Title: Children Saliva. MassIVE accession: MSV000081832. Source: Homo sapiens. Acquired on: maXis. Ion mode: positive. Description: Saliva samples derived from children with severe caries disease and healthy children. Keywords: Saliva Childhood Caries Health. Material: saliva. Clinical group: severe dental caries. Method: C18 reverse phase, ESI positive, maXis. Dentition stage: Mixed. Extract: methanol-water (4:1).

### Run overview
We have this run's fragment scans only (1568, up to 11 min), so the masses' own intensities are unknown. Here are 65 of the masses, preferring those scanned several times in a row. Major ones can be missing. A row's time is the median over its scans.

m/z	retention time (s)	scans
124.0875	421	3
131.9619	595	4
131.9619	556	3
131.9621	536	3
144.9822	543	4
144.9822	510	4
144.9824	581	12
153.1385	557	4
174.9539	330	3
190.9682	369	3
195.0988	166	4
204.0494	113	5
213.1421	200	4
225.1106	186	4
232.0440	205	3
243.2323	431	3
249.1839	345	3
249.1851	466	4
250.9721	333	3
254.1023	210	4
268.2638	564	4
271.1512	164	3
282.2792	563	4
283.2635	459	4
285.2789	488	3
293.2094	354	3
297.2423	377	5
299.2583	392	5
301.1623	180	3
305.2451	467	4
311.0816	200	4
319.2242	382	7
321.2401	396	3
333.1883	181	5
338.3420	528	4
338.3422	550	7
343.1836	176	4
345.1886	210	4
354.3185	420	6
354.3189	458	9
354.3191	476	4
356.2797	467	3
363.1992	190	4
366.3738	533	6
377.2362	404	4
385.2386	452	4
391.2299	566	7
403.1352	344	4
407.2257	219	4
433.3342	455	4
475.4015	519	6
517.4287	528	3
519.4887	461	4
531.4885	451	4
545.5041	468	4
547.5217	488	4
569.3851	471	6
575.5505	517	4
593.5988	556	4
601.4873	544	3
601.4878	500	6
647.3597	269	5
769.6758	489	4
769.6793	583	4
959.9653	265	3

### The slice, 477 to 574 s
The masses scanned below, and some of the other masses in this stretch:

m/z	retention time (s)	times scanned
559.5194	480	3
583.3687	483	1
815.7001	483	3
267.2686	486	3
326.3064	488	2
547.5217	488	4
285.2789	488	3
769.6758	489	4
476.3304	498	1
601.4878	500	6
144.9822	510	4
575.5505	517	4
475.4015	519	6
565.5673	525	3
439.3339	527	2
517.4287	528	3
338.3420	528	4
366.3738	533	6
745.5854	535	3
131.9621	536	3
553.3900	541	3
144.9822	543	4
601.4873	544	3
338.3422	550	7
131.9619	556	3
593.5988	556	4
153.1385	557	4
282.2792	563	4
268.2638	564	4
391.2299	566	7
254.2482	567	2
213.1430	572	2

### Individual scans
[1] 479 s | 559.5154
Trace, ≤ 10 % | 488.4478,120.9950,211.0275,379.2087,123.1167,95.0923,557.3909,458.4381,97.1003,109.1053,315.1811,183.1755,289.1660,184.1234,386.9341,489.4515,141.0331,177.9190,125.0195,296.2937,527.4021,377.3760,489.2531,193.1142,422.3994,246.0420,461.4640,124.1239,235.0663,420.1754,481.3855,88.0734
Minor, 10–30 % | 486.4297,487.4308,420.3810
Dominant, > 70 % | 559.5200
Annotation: Fragments with one fitting formula: 123.1167 C9H15+, 97.1003 C7H13+. No confident formula. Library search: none.

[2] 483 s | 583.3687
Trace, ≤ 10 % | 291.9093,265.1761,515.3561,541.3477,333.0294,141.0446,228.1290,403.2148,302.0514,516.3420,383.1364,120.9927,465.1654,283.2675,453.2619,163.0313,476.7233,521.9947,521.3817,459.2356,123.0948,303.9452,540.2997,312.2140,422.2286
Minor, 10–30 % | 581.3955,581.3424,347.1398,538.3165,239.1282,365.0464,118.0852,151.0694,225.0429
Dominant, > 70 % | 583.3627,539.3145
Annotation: Fragments with one fitting formula: 141.0446 C9H5N2+, 118.0852 C5H12NO2+. No confident formula. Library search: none.

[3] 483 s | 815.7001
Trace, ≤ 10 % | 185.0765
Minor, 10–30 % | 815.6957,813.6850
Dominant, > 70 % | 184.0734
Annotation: [M+H]+ of SM 42:1;O2, C47H95N2O6P (rule-based lipid annotation). Only the total of carbons and double bonds is known.
Peaks: 184.0734: C5H15NO4P+; 815.6957: C47H96N2O6P+ (precursor)

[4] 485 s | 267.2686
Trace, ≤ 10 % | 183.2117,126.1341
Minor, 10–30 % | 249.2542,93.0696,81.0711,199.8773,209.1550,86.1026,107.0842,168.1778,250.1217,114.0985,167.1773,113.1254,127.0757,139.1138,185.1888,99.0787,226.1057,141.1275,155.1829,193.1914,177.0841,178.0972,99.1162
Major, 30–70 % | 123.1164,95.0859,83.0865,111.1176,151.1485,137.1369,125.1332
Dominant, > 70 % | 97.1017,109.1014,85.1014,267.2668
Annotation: Composition C18H35O+; not identified further.
Peaks: 83.0865: C6H11+; 85.1014: C6H13+; 93.0696: C7H9+; 95.0859: C7H11+; 97.1017: C7H13+; 99.1162: C7H15+; 109.1014: C8H13+; 111.1176: C8H15+; 123.1164: C9H15+; 125.1332: C9H17+; 141.1275: C9H17O+; 151.1485: C11H19+; 183.2117: C13H27+; 185.1888: C12H25O+; 267.2668: C18H35O+ (precursor)

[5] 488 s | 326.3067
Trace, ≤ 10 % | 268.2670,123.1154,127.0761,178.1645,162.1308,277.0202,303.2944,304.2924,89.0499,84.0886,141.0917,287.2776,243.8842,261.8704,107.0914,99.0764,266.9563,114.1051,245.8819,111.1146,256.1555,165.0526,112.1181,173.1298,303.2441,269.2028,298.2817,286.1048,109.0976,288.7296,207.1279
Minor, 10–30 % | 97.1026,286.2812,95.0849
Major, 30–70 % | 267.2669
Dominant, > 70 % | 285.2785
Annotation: Composition C20H40NO2+; not identified further.
Peaks: 95.0849: C7H11+; 127.0761: C7H11O2+; 141.0917: C8H13O2+; 267.2669: C18H35O+; 285.2785: C18H37O2+

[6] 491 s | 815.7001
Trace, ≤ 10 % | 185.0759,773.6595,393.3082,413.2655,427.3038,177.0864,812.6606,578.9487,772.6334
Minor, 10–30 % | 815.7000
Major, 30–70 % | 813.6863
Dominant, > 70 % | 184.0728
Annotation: Fragments are those of a sphingomyelin. Mass fits SM 42:1;O2, C47H95N2O6P, as [M+H]+. Only the total of carbons and double bonds is known.
Peaks: 184.0728: C5H15NO4P+; 815.7000: C47H96N2O6P+ (precursor)

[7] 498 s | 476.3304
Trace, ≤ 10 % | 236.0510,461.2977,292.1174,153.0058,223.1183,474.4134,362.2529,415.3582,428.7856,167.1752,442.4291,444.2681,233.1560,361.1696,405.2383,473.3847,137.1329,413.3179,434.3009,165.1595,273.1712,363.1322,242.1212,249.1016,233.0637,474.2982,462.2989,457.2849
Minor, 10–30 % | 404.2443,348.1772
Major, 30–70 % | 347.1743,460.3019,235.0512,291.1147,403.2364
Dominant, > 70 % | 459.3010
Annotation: Best ion formula, uncertain: C30H42N3O2+. A better scan would help confirm this.
Ranked candidates for C30H38N2O2 [M+NH4]+: Elacestrant, CCNCCc1ccc(CN(CC)c2cc(OC)ccc2C2CCc3cc(O)ccc3C2)cc1: 0.31; none of these: 0.69
Peaks: 347.1743: C22H23N2O2+; 403.2364: C26H31N2O2+; 404.2443: C26H32N2O2+•; 459.3010: C30H39N2O2+

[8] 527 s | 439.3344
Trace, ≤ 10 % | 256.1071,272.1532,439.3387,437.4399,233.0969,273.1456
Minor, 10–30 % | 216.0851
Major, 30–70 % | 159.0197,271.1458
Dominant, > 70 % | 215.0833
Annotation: Likely formula C26H47O3P ([M+H]+, ion C26H48O3P+). Class: Benzene and substituted derivatives.
Ranked candidates for C26H47O3P [M+H]+: (2,4-ditert-butylphenyl) dodecyl hydrogen phosphite, CCCCCCCCCCCCOP(O)Oc1ccc(C(C)(C)C)cc1C(C)(C)C: 0.46; [dodecoxy(octoxy)phosphoryl]benzene, CCCCCCCCCCCCOP(=O)(OCCCCCCCC)c1ccccc1: 0.04; none of these: 0.50
Peaks: 159.0197: C6H8O3P+; 215.0833: C10H16O3P+; 271.1458: C14H24O3P+

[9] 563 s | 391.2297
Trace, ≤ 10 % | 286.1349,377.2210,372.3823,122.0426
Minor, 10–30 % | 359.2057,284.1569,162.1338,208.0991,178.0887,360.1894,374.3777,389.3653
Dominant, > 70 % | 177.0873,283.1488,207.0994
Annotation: Level 3: C15H30N6O6 | [M+H]+ | Hexa(methoxymethyl)melamine or isomer | c1(N(COC)COC)nc(N(COC)COC)nc(N(COC)COC)n1. Class: Organic nitrogen compounds / Organonitrogen compounds.
Peaks: 207.0994: C8H11N6O+; 284.1569: C8H22N5O6+; 359.2057: C14H27N6O5+

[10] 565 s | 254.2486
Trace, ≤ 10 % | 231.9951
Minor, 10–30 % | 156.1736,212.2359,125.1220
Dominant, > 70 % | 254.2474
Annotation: Likely formula C16H31NO ([M+H]+, ion C16H32NO+).
Peaks: 156.1736: C10H22N+; 212.2359: C14H30N+; 254.2474: C16H32NO+ (precursor)

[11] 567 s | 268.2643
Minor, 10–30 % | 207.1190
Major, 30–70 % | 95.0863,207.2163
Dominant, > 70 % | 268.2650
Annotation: Composition C17H34NO+; not identified further.
Peaks: 95.0863: C7H11+; 268.2650: C17H34NO+ (precursor)

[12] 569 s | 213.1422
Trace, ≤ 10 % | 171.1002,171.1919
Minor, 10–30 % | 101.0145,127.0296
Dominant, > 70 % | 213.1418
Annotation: Best ion formula, uncertain: C11H21N2S+.

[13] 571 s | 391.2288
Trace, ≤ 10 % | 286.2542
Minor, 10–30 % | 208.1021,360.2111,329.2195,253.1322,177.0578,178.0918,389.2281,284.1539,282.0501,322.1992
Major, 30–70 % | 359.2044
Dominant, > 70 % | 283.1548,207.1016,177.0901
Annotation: Tentative: Hexa(methoxymethyl)melamine (C15H30N6O6, [M+H]+), COCN(COC)c1nc(N(COC)COC)nc(N(COC)COC)n1, or a close isomer. Belongs to Organonitrogen compounds.
Peaks: 177.0901: C11H13O2+; 359.2044: C14H27N6O5+

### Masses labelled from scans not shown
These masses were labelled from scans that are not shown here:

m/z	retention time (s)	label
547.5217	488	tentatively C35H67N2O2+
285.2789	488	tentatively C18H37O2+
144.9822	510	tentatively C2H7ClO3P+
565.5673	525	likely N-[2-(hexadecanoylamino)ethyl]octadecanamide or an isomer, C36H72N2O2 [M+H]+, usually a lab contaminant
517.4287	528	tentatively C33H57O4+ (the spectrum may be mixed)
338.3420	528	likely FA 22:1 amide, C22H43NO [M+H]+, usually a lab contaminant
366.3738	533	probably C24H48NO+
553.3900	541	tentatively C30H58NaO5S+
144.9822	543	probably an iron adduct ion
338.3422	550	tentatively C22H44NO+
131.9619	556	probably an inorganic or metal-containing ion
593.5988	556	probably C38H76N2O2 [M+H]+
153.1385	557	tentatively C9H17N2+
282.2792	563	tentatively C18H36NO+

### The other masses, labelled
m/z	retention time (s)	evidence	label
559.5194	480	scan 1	no label
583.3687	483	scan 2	no label
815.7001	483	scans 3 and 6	SM 42:1;O2, C47H95N2O6P [M+H]+
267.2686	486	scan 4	C18H35O+
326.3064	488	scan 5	C20H40NO2+
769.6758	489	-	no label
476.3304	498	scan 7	tentatively C30H42N3O2+
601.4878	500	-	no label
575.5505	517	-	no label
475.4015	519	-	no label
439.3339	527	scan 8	probably C26H47O3P [M+H]+
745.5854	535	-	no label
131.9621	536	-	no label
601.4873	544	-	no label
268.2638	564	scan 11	C17H34NO+
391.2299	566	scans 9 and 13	tentatively Hexa(methoxymethyl)melamine or an isomer, C15H30N6O6 [M+H]+, usually a lab contaminant
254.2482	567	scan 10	probably C16H31NO [M+H]+
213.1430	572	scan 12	tentatively C11H21N2S+